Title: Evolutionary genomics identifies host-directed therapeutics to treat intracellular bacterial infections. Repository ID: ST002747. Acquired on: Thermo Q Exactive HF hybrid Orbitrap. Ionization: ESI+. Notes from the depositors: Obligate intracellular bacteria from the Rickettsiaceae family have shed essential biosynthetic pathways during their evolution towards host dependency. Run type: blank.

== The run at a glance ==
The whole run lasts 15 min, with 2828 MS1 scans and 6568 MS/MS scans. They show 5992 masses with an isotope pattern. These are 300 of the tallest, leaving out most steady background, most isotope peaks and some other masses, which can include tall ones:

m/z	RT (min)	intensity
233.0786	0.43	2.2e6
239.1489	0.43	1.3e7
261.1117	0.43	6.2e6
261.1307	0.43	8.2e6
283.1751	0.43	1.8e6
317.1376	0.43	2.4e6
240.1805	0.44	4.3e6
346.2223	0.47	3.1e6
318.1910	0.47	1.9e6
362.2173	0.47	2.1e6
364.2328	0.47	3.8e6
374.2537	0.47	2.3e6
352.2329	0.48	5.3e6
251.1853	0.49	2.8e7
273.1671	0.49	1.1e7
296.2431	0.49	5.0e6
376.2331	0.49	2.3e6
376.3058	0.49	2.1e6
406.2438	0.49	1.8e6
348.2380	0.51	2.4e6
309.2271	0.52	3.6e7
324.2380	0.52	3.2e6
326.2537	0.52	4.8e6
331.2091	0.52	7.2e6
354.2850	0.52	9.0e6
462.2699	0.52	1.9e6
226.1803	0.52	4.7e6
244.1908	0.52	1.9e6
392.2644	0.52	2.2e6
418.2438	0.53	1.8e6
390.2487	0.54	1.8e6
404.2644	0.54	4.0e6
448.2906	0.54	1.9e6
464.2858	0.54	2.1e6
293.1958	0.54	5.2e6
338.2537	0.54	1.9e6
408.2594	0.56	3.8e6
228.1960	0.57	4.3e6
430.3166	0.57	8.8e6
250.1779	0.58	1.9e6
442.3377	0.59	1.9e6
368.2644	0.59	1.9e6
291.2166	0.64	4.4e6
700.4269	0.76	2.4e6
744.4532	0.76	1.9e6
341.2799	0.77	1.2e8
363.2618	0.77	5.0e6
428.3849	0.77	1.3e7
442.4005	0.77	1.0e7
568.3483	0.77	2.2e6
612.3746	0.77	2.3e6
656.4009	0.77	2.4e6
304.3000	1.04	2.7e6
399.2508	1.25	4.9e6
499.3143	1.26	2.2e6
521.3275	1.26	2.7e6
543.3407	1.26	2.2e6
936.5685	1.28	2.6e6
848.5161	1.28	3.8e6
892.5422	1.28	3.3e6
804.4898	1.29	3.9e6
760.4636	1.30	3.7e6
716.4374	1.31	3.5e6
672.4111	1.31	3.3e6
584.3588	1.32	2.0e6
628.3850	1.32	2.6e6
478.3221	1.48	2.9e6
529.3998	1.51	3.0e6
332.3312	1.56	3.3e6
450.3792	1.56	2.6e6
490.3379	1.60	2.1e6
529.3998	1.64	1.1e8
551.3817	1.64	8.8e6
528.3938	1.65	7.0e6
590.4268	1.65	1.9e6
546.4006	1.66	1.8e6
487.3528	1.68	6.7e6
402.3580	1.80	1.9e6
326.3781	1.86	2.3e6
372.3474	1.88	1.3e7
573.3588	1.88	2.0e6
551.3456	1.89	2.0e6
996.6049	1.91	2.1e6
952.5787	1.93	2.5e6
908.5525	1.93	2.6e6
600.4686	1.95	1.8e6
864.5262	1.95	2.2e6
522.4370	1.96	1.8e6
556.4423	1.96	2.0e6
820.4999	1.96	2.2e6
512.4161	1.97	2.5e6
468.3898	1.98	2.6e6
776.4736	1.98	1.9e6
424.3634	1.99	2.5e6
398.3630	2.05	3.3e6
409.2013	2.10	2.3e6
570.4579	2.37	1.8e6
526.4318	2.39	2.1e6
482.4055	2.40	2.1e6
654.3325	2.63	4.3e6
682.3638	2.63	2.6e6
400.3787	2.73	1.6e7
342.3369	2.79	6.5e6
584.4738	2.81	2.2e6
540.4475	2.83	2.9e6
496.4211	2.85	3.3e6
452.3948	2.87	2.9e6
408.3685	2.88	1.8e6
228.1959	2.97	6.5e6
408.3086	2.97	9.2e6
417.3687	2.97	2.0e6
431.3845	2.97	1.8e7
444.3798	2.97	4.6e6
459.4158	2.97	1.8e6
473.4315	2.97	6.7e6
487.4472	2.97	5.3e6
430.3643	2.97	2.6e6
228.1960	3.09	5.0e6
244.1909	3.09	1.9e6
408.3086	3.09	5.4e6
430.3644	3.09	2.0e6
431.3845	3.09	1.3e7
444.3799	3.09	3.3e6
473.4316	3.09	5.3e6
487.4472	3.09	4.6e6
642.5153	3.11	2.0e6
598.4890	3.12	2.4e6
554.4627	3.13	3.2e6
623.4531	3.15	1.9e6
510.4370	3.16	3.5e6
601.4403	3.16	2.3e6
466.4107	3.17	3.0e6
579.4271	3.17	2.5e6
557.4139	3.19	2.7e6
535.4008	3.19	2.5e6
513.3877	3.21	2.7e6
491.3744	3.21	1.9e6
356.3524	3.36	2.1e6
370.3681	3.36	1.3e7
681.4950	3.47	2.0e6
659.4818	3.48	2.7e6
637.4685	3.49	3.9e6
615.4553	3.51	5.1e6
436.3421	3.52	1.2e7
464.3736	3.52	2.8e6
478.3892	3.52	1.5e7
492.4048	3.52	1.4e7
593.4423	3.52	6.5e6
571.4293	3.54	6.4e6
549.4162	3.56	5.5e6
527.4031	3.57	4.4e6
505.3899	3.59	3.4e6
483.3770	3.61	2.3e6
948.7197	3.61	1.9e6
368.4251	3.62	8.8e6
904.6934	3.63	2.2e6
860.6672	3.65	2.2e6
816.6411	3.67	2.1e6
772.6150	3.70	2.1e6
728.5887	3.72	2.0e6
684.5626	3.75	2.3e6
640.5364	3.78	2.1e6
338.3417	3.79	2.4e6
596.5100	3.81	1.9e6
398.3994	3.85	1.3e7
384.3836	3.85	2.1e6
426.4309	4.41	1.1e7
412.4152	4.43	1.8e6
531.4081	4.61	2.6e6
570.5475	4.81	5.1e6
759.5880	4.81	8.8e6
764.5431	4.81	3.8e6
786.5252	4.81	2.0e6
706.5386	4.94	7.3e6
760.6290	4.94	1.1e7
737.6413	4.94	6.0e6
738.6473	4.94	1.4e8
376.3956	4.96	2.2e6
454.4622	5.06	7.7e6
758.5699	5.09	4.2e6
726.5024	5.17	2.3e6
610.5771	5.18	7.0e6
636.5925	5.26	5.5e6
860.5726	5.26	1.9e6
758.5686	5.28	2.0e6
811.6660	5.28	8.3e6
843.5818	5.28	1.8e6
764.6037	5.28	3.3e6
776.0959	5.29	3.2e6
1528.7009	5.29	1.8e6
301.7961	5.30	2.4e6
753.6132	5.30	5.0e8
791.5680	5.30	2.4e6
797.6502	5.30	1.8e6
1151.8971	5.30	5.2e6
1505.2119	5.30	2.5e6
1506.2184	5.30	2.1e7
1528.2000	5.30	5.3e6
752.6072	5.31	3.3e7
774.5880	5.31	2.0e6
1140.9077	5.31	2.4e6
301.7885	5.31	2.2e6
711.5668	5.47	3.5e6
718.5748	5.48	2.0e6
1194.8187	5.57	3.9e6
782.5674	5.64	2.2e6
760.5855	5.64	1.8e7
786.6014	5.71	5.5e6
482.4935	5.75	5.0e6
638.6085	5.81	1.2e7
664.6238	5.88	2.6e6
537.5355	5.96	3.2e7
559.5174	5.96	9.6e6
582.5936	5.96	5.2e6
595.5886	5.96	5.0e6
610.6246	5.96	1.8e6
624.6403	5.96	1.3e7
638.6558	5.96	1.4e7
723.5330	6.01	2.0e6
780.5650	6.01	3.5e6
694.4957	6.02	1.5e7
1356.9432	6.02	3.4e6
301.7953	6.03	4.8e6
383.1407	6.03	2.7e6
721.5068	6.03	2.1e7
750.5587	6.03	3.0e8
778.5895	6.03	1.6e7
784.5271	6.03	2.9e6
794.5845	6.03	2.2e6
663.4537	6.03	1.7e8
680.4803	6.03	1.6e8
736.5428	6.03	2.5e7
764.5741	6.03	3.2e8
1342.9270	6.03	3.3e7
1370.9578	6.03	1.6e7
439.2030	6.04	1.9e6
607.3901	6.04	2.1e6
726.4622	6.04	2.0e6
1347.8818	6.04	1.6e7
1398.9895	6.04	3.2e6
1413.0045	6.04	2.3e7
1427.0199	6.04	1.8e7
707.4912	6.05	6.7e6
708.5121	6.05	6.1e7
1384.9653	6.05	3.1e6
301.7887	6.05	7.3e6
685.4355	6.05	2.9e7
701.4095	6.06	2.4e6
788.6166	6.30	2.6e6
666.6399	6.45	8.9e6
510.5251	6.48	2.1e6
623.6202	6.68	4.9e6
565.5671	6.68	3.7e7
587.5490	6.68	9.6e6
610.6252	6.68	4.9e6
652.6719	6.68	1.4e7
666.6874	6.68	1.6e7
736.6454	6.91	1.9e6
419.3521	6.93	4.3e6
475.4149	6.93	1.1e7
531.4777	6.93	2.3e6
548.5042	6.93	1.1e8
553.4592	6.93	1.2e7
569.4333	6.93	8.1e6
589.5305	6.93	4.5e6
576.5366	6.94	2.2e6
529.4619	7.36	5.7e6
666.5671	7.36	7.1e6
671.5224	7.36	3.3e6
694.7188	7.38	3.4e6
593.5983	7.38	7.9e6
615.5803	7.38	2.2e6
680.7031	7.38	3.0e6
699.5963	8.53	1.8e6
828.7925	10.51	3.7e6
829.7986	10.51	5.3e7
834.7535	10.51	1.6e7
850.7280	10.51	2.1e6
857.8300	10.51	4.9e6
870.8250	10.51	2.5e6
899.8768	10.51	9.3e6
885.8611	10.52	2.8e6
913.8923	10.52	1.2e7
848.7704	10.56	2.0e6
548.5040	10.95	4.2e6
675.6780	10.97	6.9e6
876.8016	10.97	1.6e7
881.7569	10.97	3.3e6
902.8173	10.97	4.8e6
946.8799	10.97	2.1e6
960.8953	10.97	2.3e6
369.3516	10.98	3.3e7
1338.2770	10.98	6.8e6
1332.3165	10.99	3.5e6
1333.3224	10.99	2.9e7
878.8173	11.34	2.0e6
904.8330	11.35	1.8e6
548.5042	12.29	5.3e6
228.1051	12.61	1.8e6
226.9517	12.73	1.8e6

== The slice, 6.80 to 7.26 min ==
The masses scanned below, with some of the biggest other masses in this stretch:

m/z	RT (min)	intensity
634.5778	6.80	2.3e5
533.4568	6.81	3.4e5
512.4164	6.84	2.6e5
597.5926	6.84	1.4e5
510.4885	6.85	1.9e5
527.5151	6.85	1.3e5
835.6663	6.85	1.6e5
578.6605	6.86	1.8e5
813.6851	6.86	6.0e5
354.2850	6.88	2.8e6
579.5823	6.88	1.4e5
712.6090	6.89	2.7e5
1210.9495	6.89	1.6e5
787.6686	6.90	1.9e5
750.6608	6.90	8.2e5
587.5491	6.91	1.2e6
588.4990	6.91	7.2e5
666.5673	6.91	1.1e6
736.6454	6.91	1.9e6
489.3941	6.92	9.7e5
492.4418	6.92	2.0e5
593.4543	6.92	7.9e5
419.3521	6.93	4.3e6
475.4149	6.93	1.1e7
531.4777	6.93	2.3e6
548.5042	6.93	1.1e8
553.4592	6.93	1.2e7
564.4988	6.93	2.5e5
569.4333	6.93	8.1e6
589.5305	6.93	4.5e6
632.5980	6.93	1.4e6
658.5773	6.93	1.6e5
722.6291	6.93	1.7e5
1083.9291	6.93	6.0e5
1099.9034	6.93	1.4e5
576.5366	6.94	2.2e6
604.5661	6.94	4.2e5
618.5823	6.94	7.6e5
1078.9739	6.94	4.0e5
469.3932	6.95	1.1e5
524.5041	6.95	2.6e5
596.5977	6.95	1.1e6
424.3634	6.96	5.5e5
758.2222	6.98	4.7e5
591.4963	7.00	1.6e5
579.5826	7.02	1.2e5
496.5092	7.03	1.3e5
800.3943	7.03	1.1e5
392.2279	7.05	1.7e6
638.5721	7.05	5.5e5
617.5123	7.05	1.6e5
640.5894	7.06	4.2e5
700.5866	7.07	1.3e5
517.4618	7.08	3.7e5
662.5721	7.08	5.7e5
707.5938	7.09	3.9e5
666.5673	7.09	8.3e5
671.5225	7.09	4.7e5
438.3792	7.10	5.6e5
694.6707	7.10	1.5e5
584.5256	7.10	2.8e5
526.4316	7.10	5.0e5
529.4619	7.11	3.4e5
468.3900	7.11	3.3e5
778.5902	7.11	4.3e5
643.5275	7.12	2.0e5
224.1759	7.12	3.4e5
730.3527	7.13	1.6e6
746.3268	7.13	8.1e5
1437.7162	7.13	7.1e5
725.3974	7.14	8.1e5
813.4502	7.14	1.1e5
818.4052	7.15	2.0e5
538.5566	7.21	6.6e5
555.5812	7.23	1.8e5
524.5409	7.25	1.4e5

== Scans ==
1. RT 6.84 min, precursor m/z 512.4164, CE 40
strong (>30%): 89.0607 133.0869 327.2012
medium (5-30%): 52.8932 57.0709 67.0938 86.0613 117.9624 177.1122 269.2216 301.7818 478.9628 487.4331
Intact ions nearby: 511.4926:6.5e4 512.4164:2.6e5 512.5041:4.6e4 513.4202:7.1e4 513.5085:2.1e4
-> Tentative composition C26H58NO8+. This spectrum alone may not be enough to confirm it.

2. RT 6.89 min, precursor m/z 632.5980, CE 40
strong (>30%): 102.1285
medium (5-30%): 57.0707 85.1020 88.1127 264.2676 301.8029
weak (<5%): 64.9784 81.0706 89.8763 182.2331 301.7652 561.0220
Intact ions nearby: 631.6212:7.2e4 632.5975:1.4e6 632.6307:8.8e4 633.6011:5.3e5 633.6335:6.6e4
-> Tentative composition C41H78NO3+. (p = 0.60).
Peak assignments: 102.1285 C6H16N+; 88.1127 C5H14N+; 85.1020 C6H13+; 57.0707 C4H9+

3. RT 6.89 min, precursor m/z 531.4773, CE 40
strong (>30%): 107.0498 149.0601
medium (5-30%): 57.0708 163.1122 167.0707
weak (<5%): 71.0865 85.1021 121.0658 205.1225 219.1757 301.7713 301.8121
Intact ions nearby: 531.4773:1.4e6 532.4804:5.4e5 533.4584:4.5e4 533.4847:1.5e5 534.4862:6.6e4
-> Likely Irganox 1076, CCCCCCCCCCCCCCCCCCOC(=O)CCc1cc(C(C)(C)C)c(O)c(C(C)(C)C)c1 or a close isomer (C35H62O3, [M+H]+). (p = 0.77). Likely class: Fatty Acyls.
Peak assignments: 167.0707 C9H11O3+; 163.1122 C11H15O+; 149.0601 C9H9O2+; 121.0658 C8H9O+; 107.0498 C7H7O+; 71.0865 C5H11+; 57.0708 C4H9+

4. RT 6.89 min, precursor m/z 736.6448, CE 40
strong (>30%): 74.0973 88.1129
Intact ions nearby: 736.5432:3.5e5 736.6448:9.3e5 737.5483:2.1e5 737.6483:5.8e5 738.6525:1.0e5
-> Tentative composition C45H86NO6+. (p = 0.71)

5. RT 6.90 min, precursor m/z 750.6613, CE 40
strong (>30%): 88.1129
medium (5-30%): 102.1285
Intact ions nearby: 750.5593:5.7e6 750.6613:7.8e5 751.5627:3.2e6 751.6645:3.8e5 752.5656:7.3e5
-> Tentative composition C46H88NO6+. (p = 0.85) Likely class: Glycerolipids. The spectrum may be mixed.

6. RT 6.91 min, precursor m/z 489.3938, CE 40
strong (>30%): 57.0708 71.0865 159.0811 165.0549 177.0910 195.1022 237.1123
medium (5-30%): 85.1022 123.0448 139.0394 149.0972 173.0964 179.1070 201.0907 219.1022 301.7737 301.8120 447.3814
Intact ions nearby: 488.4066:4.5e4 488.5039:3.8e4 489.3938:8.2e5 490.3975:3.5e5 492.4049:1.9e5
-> The ion is C31H53O4+. (p = 0.95).
Peak assignments: 219.1022 C13H15O3+; 195.1022 C11H15O3+; 179.1070 C11H15O2+; 173.0964 C12H13O+; 165.0549 C9H9O3+; 159.0811 C11H11O+; 149.0972 C10H13O+; 139.0394 C7H7O3+; 123.0448 C7H7O2+; 85.1022 C6H13+; 71.0865 C5H11+; 57.0708 C4H9+

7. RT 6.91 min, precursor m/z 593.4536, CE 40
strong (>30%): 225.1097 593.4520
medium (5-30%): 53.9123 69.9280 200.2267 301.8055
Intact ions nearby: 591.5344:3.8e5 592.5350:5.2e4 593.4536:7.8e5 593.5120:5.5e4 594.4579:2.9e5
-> Candidate ion formulas, none certain: C34H61N2O6+, score 0.08. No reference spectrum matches.

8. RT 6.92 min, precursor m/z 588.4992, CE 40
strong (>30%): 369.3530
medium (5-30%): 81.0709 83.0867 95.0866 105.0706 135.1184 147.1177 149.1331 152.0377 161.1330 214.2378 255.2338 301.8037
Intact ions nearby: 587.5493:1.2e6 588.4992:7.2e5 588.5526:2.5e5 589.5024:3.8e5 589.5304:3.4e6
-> Likely formula C37H62O4 ([M+NH4]+, ion C37H66NO4+). (p = 0.72).
Candidates for C37H62O4 [M+NH4]+, with the chance of each: 35% CC(C)CCCC(C)C1CCC2C3CC=C4CC(OC(=O)CCCCCCCCC(=O)O)CCC4(C)C3CCC12C; 9% CCOCOC1CCC2(C)C(=CCC3C2CCC2(C)C(C(C)CCC(=O)OC4CCC(C(C)(C)C)CC4)CCC32)C1; 8% COCC(=O)CC(CC(C)C)C(=O)OC1CCC2(C)C(=CCC3C2CCC2(C)C(C(C)CCCC(C)C)CCC32)C1; 6% CCC(C)C(=O)OCCCCC(=O)OC1CCC2(C)C(=CCC3C2CCC2(C)C(C(C)CCCC(C)C)CCC32)C1; 4% CC(C)CCCC(C)C1CCC2C3CC=C4CC(OCC5(C)C(C)(C)OC(=O)OC5(C)C)CCC4(C)C3CCC12C; 38% none of these
Peak assignments: 369.3530 C27H45+; 255.2338 C16H31O2+; 161.1330 C12H17+; 149.1331 C11H17+; 147.1177 C11H15+; 135.1184 C10H15+; 105.0706 C8H9+; 95.0866 C7H11+; 83.0867 C6H11+; 81.0709 C6H9+

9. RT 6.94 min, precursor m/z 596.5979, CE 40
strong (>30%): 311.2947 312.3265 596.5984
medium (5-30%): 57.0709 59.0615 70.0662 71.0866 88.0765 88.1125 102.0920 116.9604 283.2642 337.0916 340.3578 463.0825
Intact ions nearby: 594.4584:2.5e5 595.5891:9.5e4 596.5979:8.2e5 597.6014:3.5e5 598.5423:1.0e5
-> Tentative composition C38H78NO3+. This spectrum alone may not be enough to confirm it.

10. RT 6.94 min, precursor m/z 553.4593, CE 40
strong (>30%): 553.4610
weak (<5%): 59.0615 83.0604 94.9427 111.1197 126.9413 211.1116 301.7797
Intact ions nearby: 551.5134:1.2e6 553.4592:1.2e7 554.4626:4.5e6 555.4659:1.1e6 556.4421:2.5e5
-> Appears at about the same time as scan 3, and the two masses fit one molecule, C35H62O3, as [M+H]+ there and [M+Na]+ here. So this ion is probably C35H62NaO3+.

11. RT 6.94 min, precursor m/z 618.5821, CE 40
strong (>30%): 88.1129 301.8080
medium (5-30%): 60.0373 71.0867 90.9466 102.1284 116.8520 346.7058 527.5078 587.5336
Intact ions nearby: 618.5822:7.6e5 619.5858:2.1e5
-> Tentative composition C40H76NO3+. (p = 0.57).
Peak assignments: 102.1284 C6H16N+; 88.1129 C5H14N+; 71.0867 C5H11+

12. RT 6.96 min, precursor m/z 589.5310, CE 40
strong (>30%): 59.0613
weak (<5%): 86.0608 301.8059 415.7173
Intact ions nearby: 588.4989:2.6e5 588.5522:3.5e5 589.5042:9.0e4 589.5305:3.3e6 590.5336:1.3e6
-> The ion is C37H69N2O3+. Another ion of the same compound would help confirm this. (p = 0.97).
Peak assignments: 59.0613 C2H7N2+

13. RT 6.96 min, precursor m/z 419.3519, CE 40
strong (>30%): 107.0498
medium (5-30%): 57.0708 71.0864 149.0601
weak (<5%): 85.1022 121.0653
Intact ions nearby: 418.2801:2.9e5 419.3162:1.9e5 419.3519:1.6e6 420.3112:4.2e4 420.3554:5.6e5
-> The ion is C27H47O3+. (p = 1.00). Likely class: Fatty Acyls.
Peak assignments: 149.0601 C9H9O2+; 121.0653 C8H9O+; 107.0498 C7H7O+; 71.0864 C5H11+; 57.0708 C4H9+

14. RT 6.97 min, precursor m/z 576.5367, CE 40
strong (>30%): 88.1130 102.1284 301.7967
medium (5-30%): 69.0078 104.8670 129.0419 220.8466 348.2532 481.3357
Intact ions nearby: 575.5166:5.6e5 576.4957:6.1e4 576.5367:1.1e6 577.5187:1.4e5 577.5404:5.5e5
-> Fragments with one fitting formula: 102.1284 C6H16N+, 88.1130 C5H14N+. No confident formula. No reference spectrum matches.

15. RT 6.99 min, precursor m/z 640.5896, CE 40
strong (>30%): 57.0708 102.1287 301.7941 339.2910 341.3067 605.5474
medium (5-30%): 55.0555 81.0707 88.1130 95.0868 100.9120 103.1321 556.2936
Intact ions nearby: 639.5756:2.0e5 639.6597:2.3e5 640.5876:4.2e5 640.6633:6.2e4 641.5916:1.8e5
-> The ion is C39H78NO5+. (p = 0.99). Likely class: Glycerolipids.
Peak assignments: 341.3067 C21H41O3+; 339.2910 C21H39O3+; 95.0868 C7H11+; 81.0707 C6H9+; 57.0708 C4H9+; 55.0555 C4H7+

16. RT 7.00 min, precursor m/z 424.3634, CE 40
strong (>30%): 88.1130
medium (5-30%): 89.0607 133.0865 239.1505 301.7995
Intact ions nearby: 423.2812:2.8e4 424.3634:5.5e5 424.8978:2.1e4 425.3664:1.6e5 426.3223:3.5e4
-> The ion is C22H50NO6+. (p = 0.94). Likely class: Organooxygen compounds.
Peak assignments: 239.1505 C10H23O6+ (loss of C12H27N)

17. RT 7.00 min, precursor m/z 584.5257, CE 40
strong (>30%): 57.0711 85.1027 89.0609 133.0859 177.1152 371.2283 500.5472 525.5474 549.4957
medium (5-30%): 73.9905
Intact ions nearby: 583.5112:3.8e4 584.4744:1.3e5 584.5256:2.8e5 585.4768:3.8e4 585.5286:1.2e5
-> Tentative composition C35H70NO5+. This spectrum alone may not be enough to confirm it. (p = 0.70).
Peak assignments: 177.1152 C11H15NO+•; 85.1027 C6H13+; 57.0711 C4H9+

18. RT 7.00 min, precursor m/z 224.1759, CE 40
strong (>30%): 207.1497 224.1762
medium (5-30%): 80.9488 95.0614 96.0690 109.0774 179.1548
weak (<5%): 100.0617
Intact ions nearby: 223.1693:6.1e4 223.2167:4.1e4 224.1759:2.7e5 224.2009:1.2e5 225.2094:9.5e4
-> The ion is C12H22N3O+. (p = 0.96).
Peak assignments: 224.1762 precursor; 207.1497 C12H19N2O+ (loss of NH3); 179.1548 C11H19N2+ (loss of CH3NO); 109.0774 C6H9N2+ (loss of C6H13NO); 95.0614 C5H7N2+ (loss of C7H15NO)

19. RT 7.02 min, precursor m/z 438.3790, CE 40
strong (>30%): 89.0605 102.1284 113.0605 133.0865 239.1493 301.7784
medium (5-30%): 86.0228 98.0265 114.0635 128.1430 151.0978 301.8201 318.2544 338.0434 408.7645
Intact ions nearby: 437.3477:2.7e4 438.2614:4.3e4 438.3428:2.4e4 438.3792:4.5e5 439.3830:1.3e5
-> Tentative composition C23H52NO6+.

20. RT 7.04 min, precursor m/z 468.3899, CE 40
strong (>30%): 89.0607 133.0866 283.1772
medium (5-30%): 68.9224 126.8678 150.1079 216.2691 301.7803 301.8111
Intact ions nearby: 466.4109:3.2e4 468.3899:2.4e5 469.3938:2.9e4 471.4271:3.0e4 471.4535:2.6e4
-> Tentative composition C24H54NO7+. This spectrum alone may not be enough to confirm it. (p = 0.82).
Candidates for C24H50O7 [M+NH4]+, with the chance of each: 11% CCCCCCCCCCOCC(C)OCC(C)OCCOCCOCCOCCO (in silico); 89% none of these
Peak assignments: 283.1772 C12H27O7+ (loss of C12H27N)

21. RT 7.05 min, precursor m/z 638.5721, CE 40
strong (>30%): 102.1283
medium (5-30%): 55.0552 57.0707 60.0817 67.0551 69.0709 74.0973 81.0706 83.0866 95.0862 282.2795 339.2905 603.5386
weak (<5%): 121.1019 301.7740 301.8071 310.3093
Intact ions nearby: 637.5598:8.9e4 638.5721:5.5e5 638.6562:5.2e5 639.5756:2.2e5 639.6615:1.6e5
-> The ion is C39H76NO5+. (p = 1.00). Likely class: Glycerolipids.
Peak assignments: 603.5386 C39H71O4+ (loss of H2O + NH3); 339.2905 C21H39O3+; 121.1019 C9H13+; 95.0862 C7H11+; 83.0866 C6H11+; 81.0706 C6H9+; 69.0709 C5H9+; 67.0551 C5H7+; 57.0707 C4H9+; 55.0552 C4H7+

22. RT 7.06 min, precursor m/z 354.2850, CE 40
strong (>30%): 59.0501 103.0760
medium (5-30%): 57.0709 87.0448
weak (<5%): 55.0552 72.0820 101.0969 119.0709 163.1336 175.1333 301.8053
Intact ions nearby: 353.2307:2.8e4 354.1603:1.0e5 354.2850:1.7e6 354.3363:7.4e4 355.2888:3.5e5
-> Likely formula C17H36O6 ([M+NH4]+, ion C17H40NO6+). (p = 0.95). Likely class: Organooxygen compounds.
Candidates for C17H36O6 [M+NH4]+, with the chance of each: 38% CCCCOCCOCCOCOCCOCCOCCCC; 62% none of these
Peak assignments: 175.1333 C9H19O3+; 103.0760 C5H11O2+; 87.0448 C4H7O2+; 59.0501 C3H7O+; 57.0709 C4H9+

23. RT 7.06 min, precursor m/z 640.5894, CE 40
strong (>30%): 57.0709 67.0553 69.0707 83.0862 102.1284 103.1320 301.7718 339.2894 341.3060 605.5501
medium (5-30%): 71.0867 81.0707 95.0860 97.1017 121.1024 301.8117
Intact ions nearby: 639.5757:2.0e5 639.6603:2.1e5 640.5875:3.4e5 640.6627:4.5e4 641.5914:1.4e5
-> The ion is C39H78NO5+. (p = 0.99). Likely class: Glycerolipids.
Peak assignments: 121.1024 C9H13+; 97.1017 C7H13+; 95.0860 C7H11+; 83.0862 C6H11+; 81.0707 C6H9+; 71.0867 C5H11+; 69.0707 C5H9+; 67.0553 C5H7+; 57.0709 C4H9+

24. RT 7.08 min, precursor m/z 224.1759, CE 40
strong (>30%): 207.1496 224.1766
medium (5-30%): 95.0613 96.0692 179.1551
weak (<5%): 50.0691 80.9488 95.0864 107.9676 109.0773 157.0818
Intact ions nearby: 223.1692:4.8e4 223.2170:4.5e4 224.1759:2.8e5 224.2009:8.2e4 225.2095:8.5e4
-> The ion is C12H22N3O+. (p = 0.96).
Peak assignments: 224.1766 precursor; 207.1496 C12H19N2O+ (loss of NH3); 179.1551 C11H19N2+ (loss of CH3NO); 109.0773 C6H9N2+ (loss of C6H13NO); 95.0864 C7H11+ (loss of C5H11N3O); 95.0613 C5H7N2+ (loss of C7H15NO)

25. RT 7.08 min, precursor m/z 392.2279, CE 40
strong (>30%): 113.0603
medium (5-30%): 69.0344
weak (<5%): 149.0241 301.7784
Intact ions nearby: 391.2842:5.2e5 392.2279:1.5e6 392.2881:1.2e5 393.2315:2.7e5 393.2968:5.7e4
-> The ion is C18H34NO8+. (p = 0.93).
Peak assignments: 113.0603 C6H9O2+; 69.0344 C4H5O+

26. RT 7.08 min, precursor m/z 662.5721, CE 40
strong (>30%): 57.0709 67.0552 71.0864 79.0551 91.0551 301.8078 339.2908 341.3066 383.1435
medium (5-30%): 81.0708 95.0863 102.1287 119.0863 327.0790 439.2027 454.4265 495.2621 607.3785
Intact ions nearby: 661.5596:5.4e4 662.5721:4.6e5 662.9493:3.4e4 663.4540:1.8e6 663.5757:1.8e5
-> The ion is C41H76NO5+. (p = 0.99). Likely class: Glycerolipids.
Peak assignments: 341.3066 C21H41O3+; 339.2908 C21H39O3+; 119.0863 C9H11+; 95.0863 C7H11+; 91.0551 C7H7+; 81.0708 C6H9+; 79.0551 C6H7+; 71.0864 C5H11+; 67.0552 C5H7+; 57.0709 C4H9+

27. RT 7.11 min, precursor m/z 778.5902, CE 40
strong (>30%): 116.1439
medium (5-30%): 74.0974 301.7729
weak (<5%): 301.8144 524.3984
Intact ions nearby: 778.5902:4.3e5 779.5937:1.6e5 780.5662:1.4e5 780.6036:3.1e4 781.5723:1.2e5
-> Fragments with one fitting formula: 116.1439 C7H18N+, 74.0974 C4H12N+. No confident formula. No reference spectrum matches.

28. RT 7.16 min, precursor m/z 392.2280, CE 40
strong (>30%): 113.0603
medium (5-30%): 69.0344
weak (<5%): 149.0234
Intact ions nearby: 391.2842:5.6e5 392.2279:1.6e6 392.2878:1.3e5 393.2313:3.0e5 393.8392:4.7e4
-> Likely formula C18H30O8 ([M+NH4]+, ion C18H34NO8+). (p = 0.98).
Candidates for C18H30O8 [M+NH4]+, with the chance of each: 53% C=C(C)C(=O)OCCOCCOCCOCCOCCOC(=O)C(=C)C; 47% none of these
Peak assignments: 113.0603 C6H9O2+; 69.0344 C4H5O+

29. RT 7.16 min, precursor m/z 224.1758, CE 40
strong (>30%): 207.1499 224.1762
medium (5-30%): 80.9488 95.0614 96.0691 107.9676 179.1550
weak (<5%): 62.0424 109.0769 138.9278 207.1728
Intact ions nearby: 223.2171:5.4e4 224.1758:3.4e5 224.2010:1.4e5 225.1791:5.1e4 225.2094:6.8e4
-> The ion is C12H22N3O+. (p = 0.96).
Peak assignments: 224.1762 precursor; 207.1499 C12H19N2O+ (loss of NH3); 179.1550 C11H19N2+ (loss of CH3NO); 109.0769 C6H9N2+ (loss of C6H13NO); 95.0614 C5H7N2+ (loss of C7H15NO)

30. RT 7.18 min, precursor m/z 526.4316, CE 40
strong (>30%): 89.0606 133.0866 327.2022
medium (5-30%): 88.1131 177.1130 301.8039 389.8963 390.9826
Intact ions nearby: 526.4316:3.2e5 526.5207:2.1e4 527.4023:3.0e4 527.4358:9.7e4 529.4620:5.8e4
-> Likely formula C27H56O8 ([M+NH4]+, ion C27H60NO8+). (p = 0.96). Likely class: Organooxygen compounds.
Candidates for C27H56O8 [M+NH4]+, with the chance of each: 19% CCCCCCCCCCCCCOCCOCCOCCOCCOCCOCCOCCO; 10% CCCCCCCCCCCC(C)OCCOCCOCCOCCOCCOCCOCCO (in silico); 71% none of these

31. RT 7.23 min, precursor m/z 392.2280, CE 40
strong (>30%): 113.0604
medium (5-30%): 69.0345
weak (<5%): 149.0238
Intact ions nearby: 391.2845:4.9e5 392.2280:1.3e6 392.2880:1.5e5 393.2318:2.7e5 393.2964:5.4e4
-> Likely formula C18H30O8 ([M+NH4]+, ion C18H34NO8+). (p = 0.98).
Candidates for C18H30O8 [M+NH4]+, with the chance of each: 53% C=C(C)C(=O)OCCOCCOCCOCCOCCOC(=O)C(=C)C; 47% none of these
Peak assignments: 113.0604 C6H9O2+; 69.0345 C4H5O+

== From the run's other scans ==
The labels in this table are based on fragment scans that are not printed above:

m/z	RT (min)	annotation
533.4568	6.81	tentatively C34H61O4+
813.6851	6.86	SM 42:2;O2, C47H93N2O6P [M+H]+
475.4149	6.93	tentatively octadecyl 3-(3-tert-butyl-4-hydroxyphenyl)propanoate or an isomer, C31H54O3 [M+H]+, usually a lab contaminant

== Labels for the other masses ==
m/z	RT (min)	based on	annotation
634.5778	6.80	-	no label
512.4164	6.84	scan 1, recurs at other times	tentatively C26H58NO8+ (perhaps background, or a peak's tail)
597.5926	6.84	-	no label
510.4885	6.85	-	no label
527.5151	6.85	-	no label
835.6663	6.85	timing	probably [M+Na]+ of the molecule that gives 813.6851 (SM 42:2;O2)
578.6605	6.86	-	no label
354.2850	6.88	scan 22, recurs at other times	probably C17H36O6 [M+NH4]+ (perhaps background, or a peak's tail)
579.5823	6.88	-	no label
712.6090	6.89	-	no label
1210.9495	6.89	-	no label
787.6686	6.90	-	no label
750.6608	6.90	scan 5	tentatively C46H88NO6+ (the spectrum may be mixed)
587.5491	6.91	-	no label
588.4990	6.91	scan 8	probably C37H62O4 [M+NH4]+
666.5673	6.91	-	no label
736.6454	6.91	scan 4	tentatively C45H86NO6+
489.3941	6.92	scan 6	C31H53O4+
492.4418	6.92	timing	probably [M+NH4]+ of the molecule that gives 475.4149 (C31H54O3), usually a lab contaminant
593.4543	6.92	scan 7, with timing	probably [M+Na]+ of the molecule that gives 588.4990 (C37H62O4)
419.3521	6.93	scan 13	C27H47O3+
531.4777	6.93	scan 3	likely Irganox 1076 or an isomer, C35H62O3 [M+H]+, usually a lab contaminant
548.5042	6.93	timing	probably [M+NH4]+ of the molecule that gives 531.4777 (likely Irganox 1076 or an isomer), usually a lab contaminant
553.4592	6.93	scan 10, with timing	probably [M+Na]+ of the molecule that gives 531.4777 (likely Irganox 1076 or an isomer), usually a lab contaminant
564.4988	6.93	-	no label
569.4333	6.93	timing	probably [M+K]+ of the molecule that gives 531.4777 (likely Irganox 1076 or an isomer), usually a lab contaminant
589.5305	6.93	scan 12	probably C37H69N2O3+
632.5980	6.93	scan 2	tentatively C41H78NO3+
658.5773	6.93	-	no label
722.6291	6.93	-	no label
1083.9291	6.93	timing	probably [2M+Na]+ of the molecule that gives 531.4777 (likely Irganox 1076 or an isomer), usually a lab contaminant
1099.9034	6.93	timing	probably [2M+K]+ of the molecule that gives 531.4777 (likely Irganox 1076 or an isomer), usually a lab contaminant
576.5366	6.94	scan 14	no label
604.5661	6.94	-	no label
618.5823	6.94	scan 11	tentatively C40H76NO3+
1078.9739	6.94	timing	probably [2M+NH4]+ of the molecule that gives 531.4777 (likely Irganox 1076 or an isomer), usually a lab contaminant
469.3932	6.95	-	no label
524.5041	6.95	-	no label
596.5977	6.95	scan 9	tentatively C38H78NO3+
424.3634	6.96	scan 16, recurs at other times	C22H50NO6+ (perhaps background, or a peak's tail)
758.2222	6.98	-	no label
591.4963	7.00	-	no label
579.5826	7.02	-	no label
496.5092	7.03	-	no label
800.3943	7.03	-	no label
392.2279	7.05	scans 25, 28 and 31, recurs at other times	probably C18H30O8 [M+NH4]+ (perhaps background, or a peak's tail)
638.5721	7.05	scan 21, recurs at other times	C39H76NO5+ (perhaps background, or a peak's tail)
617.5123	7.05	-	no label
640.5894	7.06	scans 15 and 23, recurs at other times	C39H78NO5+ (perhaps background, or a peak's tail)
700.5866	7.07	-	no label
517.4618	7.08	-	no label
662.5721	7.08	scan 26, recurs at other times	C41H76NO5+ (perhaps background, or a peak's tail)
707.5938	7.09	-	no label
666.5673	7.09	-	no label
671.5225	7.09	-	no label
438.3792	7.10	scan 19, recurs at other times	tentatively C23H52NO6+ (perhaps background, or a peak's tail)
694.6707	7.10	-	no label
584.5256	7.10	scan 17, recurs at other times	tentatively C35H70NO5+ (perhaps background, or a peak's tail)
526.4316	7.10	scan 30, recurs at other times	probably C27H56O8 [M+NH4]+ (perhaps background, or a peak's tail)
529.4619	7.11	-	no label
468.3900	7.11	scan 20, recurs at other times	tentatively C24H54NO7+ (perhaps background, or a peak's tail)
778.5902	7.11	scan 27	no label
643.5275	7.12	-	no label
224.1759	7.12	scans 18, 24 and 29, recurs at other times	C12H22N3O+ (perhaps background, or a peak's tail)
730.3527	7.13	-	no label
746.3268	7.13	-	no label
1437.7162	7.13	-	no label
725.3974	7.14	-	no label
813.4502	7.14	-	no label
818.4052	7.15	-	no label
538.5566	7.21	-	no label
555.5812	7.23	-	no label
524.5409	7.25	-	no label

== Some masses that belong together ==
- At 6.86 min, 2 masses probably come from one molecule, SM 42:2;O2 (C47H93N2O6P): 813.6851 [M+H]+ and 835.6663 [M+Na]+.
- At 6.91 min, 2 masses probably come from one molecule, C37H62O4: 588.4990 [M+NH4]+ and 593.4543 [M+Na]+.
- At 6.93 min, 7 masses probably come from one molecule, likely Irganox 1076 or an isomer (C35H62O3), usually a lab contaminant: 531.4777 [M+H]+, 553.4592 [M+Na]+, 548.5042 [M+NH4]+, 569.4333 [M+K]+, 1083.9291 [2M+Na]+, 1078.9739 [2M+NH4]+ and 1099.9034 [2M+K]+.
- At 6.93 min, 2 masses probably come from one molecule, tentatively octadecyl 3-(3-tert-butyl-4-hydroxyphenyl)propanoate or an isomer (C31H54O3), usually a lab contaminant: 475.4149 [M+H]+ and 492.4418 [M+NH4]+.